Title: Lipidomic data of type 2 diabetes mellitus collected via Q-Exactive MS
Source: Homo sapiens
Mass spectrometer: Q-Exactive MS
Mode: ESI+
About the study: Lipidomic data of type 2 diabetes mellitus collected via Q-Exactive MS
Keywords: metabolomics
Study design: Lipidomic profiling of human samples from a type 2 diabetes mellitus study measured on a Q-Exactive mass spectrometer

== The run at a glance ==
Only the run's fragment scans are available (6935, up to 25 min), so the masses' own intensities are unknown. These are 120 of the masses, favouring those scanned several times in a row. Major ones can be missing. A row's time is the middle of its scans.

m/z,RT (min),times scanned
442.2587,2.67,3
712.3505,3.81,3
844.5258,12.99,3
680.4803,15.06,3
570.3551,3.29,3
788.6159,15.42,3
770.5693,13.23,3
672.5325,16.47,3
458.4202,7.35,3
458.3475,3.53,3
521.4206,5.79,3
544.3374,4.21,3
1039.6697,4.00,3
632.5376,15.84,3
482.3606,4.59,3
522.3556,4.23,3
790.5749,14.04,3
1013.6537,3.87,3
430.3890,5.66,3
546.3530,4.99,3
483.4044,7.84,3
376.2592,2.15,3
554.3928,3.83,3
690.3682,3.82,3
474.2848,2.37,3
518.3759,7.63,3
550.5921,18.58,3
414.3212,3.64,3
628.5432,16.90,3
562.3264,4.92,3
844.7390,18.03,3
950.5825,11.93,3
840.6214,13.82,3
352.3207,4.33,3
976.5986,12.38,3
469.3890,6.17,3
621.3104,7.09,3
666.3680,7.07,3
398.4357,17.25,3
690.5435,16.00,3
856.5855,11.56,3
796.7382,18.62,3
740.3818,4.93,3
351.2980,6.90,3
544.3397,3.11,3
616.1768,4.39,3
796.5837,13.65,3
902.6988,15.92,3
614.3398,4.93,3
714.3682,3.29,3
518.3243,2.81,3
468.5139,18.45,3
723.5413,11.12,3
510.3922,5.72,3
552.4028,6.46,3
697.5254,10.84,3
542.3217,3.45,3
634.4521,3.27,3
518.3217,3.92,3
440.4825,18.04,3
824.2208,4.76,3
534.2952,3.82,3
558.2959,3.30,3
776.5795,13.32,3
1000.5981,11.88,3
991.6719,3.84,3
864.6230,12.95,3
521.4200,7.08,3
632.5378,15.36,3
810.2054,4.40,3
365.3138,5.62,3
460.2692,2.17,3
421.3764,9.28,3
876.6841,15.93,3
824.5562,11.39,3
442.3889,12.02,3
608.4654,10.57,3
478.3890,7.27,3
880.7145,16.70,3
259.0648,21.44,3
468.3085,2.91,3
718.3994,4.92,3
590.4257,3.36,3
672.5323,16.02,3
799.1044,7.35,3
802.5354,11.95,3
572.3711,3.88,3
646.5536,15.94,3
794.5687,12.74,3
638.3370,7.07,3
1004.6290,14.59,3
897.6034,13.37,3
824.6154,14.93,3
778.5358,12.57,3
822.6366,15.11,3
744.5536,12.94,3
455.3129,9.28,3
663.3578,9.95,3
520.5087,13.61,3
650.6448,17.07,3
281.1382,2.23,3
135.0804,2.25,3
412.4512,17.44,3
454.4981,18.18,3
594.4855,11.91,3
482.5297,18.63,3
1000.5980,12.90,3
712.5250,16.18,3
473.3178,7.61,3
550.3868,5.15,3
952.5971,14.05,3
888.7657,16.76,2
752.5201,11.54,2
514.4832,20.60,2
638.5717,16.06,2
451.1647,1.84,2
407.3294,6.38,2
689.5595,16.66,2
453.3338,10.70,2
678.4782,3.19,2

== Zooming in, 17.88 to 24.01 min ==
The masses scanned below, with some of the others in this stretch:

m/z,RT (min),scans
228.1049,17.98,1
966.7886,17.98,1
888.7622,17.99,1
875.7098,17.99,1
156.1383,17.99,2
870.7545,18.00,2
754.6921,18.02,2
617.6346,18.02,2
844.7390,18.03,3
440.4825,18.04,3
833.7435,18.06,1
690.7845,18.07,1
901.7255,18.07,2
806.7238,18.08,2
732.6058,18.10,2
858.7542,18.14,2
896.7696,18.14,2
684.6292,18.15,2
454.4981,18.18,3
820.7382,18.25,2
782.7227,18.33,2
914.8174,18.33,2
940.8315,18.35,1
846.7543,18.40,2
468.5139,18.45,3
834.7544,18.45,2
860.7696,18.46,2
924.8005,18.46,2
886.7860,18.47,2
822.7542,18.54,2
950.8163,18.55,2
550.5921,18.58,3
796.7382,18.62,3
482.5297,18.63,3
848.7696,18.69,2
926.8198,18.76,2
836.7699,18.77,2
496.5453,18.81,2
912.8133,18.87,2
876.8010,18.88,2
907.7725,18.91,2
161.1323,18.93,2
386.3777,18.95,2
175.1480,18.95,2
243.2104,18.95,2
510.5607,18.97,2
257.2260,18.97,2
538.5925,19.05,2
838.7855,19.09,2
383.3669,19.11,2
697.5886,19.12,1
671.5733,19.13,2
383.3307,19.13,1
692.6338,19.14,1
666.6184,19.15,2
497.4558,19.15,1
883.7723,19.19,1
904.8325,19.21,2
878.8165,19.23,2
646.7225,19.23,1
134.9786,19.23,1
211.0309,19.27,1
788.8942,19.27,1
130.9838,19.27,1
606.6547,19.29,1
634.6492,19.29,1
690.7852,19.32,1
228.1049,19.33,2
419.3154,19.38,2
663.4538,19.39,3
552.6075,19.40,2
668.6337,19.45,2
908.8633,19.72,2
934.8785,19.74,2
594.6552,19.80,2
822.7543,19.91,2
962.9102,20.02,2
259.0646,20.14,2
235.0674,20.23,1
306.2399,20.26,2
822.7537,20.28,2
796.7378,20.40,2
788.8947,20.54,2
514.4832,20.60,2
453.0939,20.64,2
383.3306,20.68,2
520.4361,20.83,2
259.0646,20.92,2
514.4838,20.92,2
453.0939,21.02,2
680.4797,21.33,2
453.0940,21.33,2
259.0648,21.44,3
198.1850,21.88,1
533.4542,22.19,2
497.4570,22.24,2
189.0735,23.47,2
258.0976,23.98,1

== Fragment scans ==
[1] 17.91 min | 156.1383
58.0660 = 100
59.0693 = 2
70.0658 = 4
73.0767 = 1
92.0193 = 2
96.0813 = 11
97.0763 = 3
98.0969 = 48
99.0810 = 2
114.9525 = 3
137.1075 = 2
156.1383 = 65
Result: Tentatively Triacetonamine, CC1(C)CC(=O)CC(C)(C)N1 (C9H17NO, [M+H]+). (p = 0.66).
Fragment ions: m/z 156.1383 precursor; m/z 98.0969 C6H12N+; m/z 96.0813 C6H10N+; m/z 70.0658 C4H8N+; m/z 58.0660 C3H8N+
Candidates for C9H17NO [M+H]+, with the chance of each: Triacetonamine, CC1(C)CC(=O)CC(C)(C)N1 (66%); none of these (34%)

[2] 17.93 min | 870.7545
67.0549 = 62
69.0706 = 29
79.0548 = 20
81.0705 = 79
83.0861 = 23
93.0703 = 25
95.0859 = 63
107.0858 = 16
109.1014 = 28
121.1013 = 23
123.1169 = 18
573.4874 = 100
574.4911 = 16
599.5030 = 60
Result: Lipid: TG 52:5 (C55H96O6, [M+NH4]+). Only the total of carbons and double bonds is known.
Fragment ions: m/z 123.1169 C9H15+; m/z 121.1013 C9H13+; m/z 109.1014 C8H13+; m/z 107.0858 C8H11+; m/z 95.0859 C7H11+; m/z 93.0703 C7H9+; m/z 83.0861 C6H11+; m/z 81.0705 C6H9+; m/z 79.0548 C6H7+; m/z 69.0706 C5H9+; m/z 67.0549 C5H7+

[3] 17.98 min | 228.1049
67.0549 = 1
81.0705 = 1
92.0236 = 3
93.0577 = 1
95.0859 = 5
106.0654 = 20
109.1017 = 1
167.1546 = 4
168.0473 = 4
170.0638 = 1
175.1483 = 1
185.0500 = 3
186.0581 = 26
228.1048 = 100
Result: Tentative composition C11H18NO2S+. This spectrum alone may not be enough to confirm it. (p = 0.79).
Fragment ions: m/z 228.1048 precursor; m/z 186.0581 C8H12NO2S+; m/z 170.0638 C8H12NOS+; m/z 168.0473 C8H10NOS+; m/z 109.1017 C8H13+; m/z 106.0654 C7H8N+; m/z 95.0859 C7H11+; m/z 81.0705 C6H9+; m/z 67.0549 C5H7+

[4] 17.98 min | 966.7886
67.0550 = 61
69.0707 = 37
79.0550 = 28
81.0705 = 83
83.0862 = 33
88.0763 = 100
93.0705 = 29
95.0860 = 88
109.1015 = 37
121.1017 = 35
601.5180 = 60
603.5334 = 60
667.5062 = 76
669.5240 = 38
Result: Fragments with one fitting formula: 121.1017 C9H13+, 109.1015 C8H13+, 95.0860 C7H11+, 93.0705 C7H9+, 88.0763 C4H10NO+, 83.0862 C6H11+, 81.0705 C6H9+. Formula: undetermined. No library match.

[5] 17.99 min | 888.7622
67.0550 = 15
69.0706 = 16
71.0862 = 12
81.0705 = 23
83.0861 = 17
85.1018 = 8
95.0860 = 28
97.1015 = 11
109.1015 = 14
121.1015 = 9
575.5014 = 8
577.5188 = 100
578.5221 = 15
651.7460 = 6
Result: The ion is C55H102NO7+. (p = 0.93). Class: Glycerolipids.
Fragment ions: m/z 121.1015 C9H13+; m/z 109.1015 C8H13+; m/z 97.1015 C7H13+; m/z 95.0860 C7H11+; m/z 85.1018 C6H13+; m/z 83.0861 C6H11+; m/z 81.0705 C6H9+; m/z 71.0862 C5H11+; m/z 69.0706 C5H9+; m/z 67.0550 C5H7+

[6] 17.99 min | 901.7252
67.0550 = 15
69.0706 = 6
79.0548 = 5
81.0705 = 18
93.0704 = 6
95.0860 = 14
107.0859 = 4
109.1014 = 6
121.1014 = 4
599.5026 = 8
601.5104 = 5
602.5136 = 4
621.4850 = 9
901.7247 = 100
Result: Tentative composition C57H98NaO6+.
Fragment ions: m/z 901.7247 precursor; m/z 599.5026 C37H68NaO4+; m/z 121.1014 C9H13+; m/z 109.1014 C8H13+; m/z 107.0859 C8H11+; m/z 95.0860 C7H11+; m/z 93.0704 C7H9+; m/z 81.0705 C6H9+; m/z 79.0548 C6H7+; m/z 69.0706 C5H9+; m/z 67.0550 C5H7+

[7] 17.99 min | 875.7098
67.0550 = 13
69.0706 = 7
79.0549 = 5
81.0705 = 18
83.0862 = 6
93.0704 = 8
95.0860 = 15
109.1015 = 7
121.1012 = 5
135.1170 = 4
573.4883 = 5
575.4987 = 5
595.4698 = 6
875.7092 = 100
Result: Elutes with scan 2, and the two masses fit one molecule, C55H96O6, as [M+NH4]+ there and [M+Na]+ here. So this ion is probably C55H96NaO6+.
Fragment ions: m/z 875.7092 precursor; m/z 595.4698 C37H64NaO4+; m/z 135.1170 C10H15+; m/z 121.1012 C9H13+; m/z 109.1015 C8H13+; m/z 95.0860 C7H11+; m/z 93.0704 C7H9+; m/z 83.0862 C6H11+; m/z 81.0705 C6H9+; m/z 79.0549 C6H7+; m/z 69.0706 C5H9+; m/z 67.0550 C5H7+

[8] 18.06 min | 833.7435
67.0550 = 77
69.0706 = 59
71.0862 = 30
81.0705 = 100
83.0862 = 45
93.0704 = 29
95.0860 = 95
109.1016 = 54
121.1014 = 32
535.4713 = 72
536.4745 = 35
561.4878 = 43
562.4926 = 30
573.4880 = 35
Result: Tentative composition C52H98NO6+.

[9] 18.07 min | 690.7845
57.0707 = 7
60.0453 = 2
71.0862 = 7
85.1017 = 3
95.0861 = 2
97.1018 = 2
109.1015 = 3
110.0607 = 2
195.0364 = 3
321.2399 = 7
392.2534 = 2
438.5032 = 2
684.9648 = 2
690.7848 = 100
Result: Tentative composition C48H100N+.

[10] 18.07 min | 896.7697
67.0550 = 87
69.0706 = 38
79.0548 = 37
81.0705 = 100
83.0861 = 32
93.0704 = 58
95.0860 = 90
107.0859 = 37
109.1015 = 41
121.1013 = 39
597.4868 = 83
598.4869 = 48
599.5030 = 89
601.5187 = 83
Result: Level 3: TG 54:6 | C57H98O6 | [M+NH4]+. Only the total of carbons and double bonds is known.
Fragment ions: m/z 121.1013 C9H13+; m/z 109.1015 C8H13+; m/z 107.0859 C8H11+; m/z 95.0860 C7H11+; m/z 93.0704 C7H9+; m/z 83.0861 C6H11+; m/z 81.0705 C6H9+; m/z 79.0548 C6H7+; m/z 69.0706 C5H9+; m/z 67.0550 C5H7+

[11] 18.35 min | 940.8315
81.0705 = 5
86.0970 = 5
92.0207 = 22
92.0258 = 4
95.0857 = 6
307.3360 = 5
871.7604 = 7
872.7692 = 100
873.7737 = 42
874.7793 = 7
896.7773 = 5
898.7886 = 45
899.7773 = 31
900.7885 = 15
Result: The ion is C60H110NO6+.

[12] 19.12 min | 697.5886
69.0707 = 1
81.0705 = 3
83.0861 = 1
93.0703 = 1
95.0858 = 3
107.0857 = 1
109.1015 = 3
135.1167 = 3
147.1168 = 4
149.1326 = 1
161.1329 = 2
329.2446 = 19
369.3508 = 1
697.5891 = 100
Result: The ion is C47H78NaO2+.

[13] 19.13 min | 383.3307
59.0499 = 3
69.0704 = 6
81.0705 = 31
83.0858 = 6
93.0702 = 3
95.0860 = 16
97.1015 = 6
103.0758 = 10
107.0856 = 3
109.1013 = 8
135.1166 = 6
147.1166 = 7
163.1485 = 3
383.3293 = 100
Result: Fragments with one fitting formula: 163.1485 C12H19+, 109.1013 C8H13+, 107.0856 C8H11+, 103.0758 C5H11O2+, 97.1015 C7H13+, 95.0860 C7H11+, 93.0702 C7H9+, 83.0858 C6H11+, 81.0705 C6H9+, 69.0704 C5H9+. Formula: undetermined. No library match.

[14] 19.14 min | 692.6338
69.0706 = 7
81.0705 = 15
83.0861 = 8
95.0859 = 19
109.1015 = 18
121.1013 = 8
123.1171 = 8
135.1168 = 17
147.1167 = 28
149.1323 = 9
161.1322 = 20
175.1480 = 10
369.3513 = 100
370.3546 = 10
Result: Level 3: CE 20:3 | C47H78O2 | [M+NH4]+.
Fragment ions: m/z 175.1480 C13H19+; m/z 161.1322 C12H17+; m/z 149.1323 C11H17+; m/z 147.1167 C11H15+; m/z 135.1168 C10H15+; m/z 123.1171 C9H15+; m/z 121.1013 C9H13+; m/z 109.1015 C8H13+; m/z 95.0859 C7H11+; m/z 83.0861 C6H11+; m/z 81.0705 C6H9+; m/z 69.0706 C5H9+

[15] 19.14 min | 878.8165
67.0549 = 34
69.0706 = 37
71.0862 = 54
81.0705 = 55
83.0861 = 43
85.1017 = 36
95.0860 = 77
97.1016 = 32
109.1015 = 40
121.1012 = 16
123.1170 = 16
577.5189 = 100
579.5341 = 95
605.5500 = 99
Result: Level 3: TG 52:1 | C55H104O6 | [M+NH4]+.
Fragment ions: m/z 123.1170 C9H15+; m/z 121.1012 C9H13+; m/z 109.1015 C8H13+; m/z 97.1016 C7H13+; m/z 95.0860 C7H11+; m/z 85.1017 C6H13+; m/z 83.0861 C6H11+; m/z 81.0705 C6H9+; m/z 71.0862 C5H11+; m/z 69.0706 C5H9+; m/z 67.0549 C5H7+

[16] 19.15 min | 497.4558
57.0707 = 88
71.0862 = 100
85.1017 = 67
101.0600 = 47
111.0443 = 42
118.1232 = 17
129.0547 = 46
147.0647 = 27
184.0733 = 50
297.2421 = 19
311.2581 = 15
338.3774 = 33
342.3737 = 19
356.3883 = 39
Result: Fragments with one fitting formula: 129.0547 C6H9O3+, 118.1232 C6H16NO+, 111.0443 C6H7O2+, 101.0600 C5H9O2+, 85.1017 C6H13+, 71.0862 C5H11+. Formula: undetermined. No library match.

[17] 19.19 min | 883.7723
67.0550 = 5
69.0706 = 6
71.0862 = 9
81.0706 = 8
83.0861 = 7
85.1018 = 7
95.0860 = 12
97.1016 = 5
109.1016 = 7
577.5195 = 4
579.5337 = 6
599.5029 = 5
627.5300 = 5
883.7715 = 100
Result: Comes out with scan 15, and together they fit one molecule, C55H104O6, as [M+NH4]+ there and [M+Na]+ here. So this ion is probably C55H104NaO6+.
Fragment ions: m/z 883.7715 precursor; m/z 599.5029 C37H68NaO4+; m/z 579.5337 C35H72NaO4+; m/z 109.1016 C8H13+; m/z 97.1016 C7H13+; m/z 95.0860 C7H11+; m/z 85.1018 C6H13+; m/z 83.0861 C6H11+; m/z 81.0706 C6H9+; m/z 71.0862 C5H11+; m/z 69.0706 C5H9+; m/z 67.0550 C5H7+

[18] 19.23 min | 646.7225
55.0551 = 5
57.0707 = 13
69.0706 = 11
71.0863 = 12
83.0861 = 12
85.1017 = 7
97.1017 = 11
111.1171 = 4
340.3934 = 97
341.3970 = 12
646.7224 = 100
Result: Fragments with one fitting formula: 97.1017 C7H13+, 85.1017 C6H13+, 83.0861 C6H11+. Formula: undetermined. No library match.

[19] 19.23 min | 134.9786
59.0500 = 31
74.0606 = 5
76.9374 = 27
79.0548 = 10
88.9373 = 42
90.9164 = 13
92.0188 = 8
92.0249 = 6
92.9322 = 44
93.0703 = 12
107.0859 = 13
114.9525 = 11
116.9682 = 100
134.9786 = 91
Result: Reads as inorganic or metal-containing ion. (p = 0.80)

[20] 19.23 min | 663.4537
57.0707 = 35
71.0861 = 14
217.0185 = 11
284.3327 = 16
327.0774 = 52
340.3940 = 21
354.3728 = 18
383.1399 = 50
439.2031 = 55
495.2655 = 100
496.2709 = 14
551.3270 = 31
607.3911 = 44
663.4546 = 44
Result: The ion is C42H64O4P+. A better scan would help confirm this.

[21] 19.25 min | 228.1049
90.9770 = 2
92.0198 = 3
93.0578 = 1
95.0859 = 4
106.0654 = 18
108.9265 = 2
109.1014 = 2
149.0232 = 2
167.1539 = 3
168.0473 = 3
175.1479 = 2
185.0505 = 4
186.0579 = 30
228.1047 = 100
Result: Tentative composition C11H18NO2S+. This spectrum alone may not be enough to confirm it. (p = 0.77).
Fragment ions: m/z 228.1047 precursor; m/z 186.0579 C8H12NO2S+; m/z 185.0505 C8H11NO2S+•; m/z 168.0473 C8H10NOS+; m/z 109.1014 C8H13+; m/z 106.0654 C7H8N+; m/z 95.0859 C7H11+

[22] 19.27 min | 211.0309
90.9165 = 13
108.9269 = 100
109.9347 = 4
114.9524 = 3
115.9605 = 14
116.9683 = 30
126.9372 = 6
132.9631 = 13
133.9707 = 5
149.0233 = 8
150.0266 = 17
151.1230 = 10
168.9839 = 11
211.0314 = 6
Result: Reads as inorganic or metal-containing ion. (p = 0.80)

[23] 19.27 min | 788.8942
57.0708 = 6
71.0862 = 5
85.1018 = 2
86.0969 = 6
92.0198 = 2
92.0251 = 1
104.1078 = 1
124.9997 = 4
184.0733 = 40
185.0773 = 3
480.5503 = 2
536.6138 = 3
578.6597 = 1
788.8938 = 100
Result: Fragments with one fitting formula: 86.0969 C5H12N+, 85.1018 C6H13+, 71.0862 C5H11+. Formula: undetermined. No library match.

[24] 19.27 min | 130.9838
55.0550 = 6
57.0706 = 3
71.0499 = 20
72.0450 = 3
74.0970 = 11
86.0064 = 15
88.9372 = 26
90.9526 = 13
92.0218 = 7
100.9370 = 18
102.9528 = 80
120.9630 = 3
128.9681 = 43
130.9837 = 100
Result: Neutral losses: C2H4 to 102.9528, C3H6 to 88.9372. Formula: undetermined. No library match.

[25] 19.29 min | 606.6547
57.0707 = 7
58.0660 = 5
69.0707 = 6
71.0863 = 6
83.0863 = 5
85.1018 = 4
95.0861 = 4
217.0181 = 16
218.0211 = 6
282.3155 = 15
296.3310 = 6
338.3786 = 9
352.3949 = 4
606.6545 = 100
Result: Fragments with one fitting formula: 95.0861 C7H11+, 85.1018 C6H13+. Formula: undetermined. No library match.

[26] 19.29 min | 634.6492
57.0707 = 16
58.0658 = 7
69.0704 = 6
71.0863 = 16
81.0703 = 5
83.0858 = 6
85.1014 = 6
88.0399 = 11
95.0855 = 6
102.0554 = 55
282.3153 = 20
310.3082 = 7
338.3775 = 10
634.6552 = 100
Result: Tentative composition C42H84NO2+. A better scan would help confirm this. (p = 0.76).
Fragment ions: m/z 634.6552 precursor; m/z 102.0554 C4H8NO2+; m/z 95.0855 C7H11+; m/z 88.0399 C3H6NO2+; m/z 85.1014 C6H13+; m/z 83.0858 C6H11+; m/z 81.0703 C6H9+; m/z 71.0863 C5H11+; m/z 69.0704 C5H9+; m/z 58.0658 C3H8N+; m/z 57.0707 C4H9+

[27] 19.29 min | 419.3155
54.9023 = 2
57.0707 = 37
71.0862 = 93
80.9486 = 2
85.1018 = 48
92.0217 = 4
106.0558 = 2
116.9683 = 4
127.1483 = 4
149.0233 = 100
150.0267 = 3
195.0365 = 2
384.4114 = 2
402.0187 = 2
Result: C26H43O4+; most likely C26H42O4 as [M+H]+. No structure assigned. (p = 0.98). Class: Benzene and substituted derivatives.
Fragment ions: m/z 149.0233 C8H5O3+; m/z 85.1018 C6H13+; m/z 71.0862 C5H11+; m/z 57.0707 C4H9+

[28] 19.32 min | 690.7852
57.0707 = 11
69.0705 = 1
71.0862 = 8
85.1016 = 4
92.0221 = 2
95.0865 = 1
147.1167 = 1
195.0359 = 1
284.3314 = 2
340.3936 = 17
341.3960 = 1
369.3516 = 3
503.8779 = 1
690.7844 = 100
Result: C48H100N+; most likely C48H99N as [M+H]+. No structure assigned. (p = 0.70). Class: Organonitrogen compounds.
Fragment ions: m/z 690.7844 precursor; m/z 284.3314 C19H42N+; m/z 85.1016 C6H13+; m/z 71.0862 C5H11+; m/z 69.0705 C5H9+; m/z 57.0707 C4H9+

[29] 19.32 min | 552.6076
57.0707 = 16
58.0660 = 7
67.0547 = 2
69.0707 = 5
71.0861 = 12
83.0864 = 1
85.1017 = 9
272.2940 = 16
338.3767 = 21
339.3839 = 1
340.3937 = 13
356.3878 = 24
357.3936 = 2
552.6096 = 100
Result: C37H78NO+; most likely C37H78NO as [M]+. No structure assigned.

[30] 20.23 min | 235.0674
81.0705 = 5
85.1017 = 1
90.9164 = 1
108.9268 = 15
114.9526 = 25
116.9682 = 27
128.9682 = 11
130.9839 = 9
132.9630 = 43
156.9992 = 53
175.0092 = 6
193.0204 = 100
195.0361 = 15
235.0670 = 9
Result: Neutral losses: C3H6 to 193.0204. Formula: undetermined. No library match.

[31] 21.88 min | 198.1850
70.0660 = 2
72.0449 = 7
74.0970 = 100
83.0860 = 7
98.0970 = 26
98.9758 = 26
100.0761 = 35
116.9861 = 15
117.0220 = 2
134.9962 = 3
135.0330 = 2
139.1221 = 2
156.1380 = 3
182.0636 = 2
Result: C12H24NO+; most likely C12H23NO as [M+H]+. No structure assigned. (p = 0.84).
Fragment ions: m/z 100.0761 C5H10NO+; m/z 98.0970 C6H12N+; m/z 83.0860 C6H11+; m/z 74.0970 C4H12N+; m/z 72.0449 C3H6NO+

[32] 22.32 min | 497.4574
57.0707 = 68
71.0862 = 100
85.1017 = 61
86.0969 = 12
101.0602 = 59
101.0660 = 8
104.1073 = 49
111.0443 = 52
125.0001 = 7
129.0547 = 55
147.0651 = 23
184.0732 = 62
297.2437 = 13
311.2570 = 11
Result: Fragments with one fitting formula: 129.0547 C6H9O3+, 111.0443 C6H7O2+, 104.1073 C5H14NO+, 101.0602 C5H9O2+, 86.0969 C5H12N+, 85.1017 C6H13+, 71.0862 C5H11+. Commonly read as 104.1073 (choline), though other structures fit. Formula: undetermined. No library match.

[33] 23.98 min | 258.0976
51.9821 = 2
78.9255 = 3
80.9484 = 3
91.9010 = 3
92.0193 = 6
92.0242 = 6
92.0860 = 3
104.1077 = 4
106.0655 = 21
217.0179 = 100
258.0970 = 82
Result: Fragments with one fitting formula: 106.0655 C7H8N+, 92.0242 C4H2N3+. Formula: undetermined. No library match.

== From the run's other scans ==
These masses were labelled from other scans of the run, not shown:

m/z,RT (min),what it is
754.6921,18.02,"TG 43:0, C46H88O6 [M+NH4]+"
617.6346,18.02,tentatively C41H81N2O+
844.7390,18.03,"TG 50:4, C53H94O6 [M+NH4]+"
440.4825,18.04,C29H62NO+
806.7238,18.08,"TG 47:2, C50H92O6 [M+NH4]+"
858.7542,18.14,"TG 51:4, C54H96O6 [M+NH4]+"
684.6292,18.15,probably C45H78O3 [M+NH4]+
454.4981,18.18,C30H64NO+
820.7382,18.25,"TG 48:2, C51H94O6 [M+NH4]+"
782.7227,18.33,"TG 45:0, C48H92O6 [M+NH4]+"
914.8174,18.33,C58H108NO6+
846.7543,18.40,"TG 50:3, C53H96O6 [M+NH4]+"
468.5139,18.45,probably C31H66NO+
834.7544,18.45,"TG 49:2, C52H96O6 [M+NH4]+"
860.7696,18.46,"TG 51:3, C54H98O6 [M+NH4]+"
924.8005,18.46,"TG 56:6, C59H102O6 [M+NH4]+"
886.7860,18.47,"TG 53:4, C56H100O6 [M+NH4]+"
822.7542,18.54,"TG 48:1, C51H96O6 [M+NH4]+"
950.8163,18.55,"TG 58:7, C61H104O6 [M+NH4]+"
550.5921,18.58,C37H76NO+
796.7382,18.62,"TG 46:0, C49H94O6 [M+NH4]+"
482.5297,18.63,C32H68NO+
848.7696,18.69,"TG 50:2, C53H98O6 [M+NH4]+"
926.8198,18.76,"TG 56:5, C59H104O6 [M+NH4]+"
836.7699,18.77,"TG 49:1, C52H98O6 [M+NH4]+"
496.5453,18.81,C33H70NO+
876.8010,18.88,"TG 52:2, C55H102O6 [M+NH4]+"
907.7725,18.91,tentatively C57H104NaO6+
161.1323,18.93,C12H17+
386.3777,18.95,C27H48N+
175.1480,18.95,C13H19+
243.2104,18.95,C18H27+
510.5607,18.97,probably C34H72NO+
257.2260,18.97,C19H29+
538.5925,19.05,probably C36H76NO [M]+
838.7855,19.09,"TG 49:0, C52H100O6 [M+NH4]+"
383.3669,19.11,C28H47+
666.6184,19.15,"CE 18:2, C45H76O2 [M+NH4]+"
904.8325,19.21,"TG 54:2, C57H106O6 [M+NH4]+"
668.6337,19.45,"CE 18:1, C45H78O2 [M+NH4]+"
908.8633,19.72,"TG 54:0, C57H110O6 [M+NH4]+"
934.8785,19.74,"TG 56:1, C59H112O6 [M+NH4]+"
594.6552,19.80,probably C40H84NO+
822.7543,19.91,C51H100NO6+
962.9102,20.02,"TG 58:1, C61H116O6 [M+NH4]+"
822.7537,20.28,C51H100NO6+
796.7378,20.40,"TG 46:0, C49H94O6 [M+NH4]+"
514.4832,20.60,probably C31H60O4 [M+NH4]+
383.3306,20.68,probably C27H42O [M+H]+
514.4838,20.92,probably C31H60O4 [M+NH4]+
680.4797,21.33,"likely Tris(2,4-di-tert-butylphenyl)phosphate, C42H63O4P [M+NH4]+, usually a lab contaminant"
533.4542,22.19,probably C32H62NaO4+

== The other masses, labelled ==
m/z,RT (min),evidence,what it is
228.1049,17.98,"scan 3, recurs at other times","tentatively C11H18NO2S+ (perhaps background, or a peak's tail)"
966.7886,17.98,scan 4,unlabelled
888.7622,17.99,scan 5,C55H102NO7+
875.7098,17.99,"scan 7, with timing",probably [M+Na]+ of the molecule that gives 870.7545 (TG 52:5)
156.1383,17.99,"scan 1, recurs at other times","tentatively Triacetonamine, C9H17NO [M+H]+, usually a lab contaminant (perhaps background, or a peak's tail)"
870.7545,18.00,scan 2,"TG 52:5, C55H96O6 [M+NH4]+"
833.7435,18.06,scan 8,perhaps an isotope peak of C52H98NO6+
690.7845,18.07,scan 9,tentatively C48H100N+
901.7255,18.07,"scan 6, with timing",probably [M+Na]+ of the molecule that gives 896.7696 (TG 54:6)
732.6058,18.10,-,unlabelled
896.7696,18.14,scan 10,"TG 54:6, C57H98O6 [M+NH4]+"
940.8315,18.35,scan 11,probably C60H110NO6+
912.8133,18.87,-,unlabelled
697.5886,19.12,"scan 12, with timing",probably [M+Na]+ of the molecule that gives 692.6338 (CE 20:3)
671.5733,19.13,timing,probably [M+Na]+ of the molecule that gives 666.6184 (CE 18:2)
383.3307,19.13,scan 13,unlabelled
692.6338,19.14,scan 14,"CE 20:3, C47H78O2 [M+NH4]+"
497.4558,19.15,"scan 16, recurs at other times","unlabelled (perhaps background, or a peak's tail)"
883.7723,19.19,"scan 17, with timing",probably [M+Na]+ of the molecule that gives 878.8165 (TG 52:1)
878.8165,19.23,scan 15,"TG 52:1, C55H104O6 [M+NH4]+"
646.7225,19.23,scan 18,unlabelled
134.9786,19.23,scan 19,probably an inorganic or metal-containing ion
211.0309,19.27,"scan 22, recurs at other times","probably an inorganic or metal-containing ion (perhaps background, or a peak's tail)"
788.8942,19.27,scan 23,unlabelled
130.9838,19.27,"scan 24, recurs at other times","unlabelled (perhaps background, or a peak's tail)"
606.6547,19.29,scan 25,unlabelled
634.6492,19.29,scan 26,tentatively C42H84NO2+
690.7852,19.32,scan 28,probably C48H99N [M+H]+
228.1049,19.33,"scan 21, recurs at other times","tentatively C11H18NO2S+ (perhaps background, or a peak's tail)"
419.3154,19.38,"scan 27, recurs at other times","probably C26H42O4 [M+H]+ (perhaps background, or a peak's tail)"
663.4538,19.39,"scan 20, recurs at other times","probably C42H64O4P+ (perhaps background, or a peak's tail)"
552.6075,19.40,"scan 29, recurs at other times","probably C37H78NO [M]+ (perhaps background, or a peak's tail)"
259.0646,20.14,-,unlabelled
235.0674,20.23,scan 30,unlabelled
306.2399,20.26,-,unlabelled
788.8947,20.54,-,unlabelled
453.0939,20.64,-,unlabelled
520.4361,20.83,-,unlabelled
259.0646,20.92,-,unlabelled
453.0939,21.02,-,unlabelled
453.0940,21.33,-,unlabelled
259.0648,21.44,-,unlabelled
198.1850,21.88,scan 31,probably C12H23NO [M+H]+
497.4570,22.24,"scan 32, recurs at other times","unlabelled (perhaps background, or a peak's tail)"
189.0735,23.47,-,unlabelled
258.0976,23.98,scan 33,unlabelled

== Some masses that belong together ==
- At 18.00 min, 2 masses probably come from one molecule, TG 52:5 (C55H96O6): 870.7545 [M+NH4]+ and 875.7098 [M+Na]+.
- At 18.14 min, 2 masses probably come from one molecule, TG 54:6 (C57H98O6): 896.7696 [M+NH4]+ and 901.7255 [M+Na]+.
- At 19.14 min, 2 masses probably come from one molecule, CE 20:3 (C47H78O2): 692.6338 [M+NH4]+ and 697.5886 [M+Na]+.
- At 19.15 min, 2 masses probably come from one molecule, CE 18:2 (C45H76O2): 666.6184 [M+NH4]+ and 671.5733 [M+Na]+.
- At 19.23 min, 2 masses probably come from one molecule, TG 52:1 (C55H104O6): 878.8165 [M+NH4]+ and 883.7723 [M+Na]+.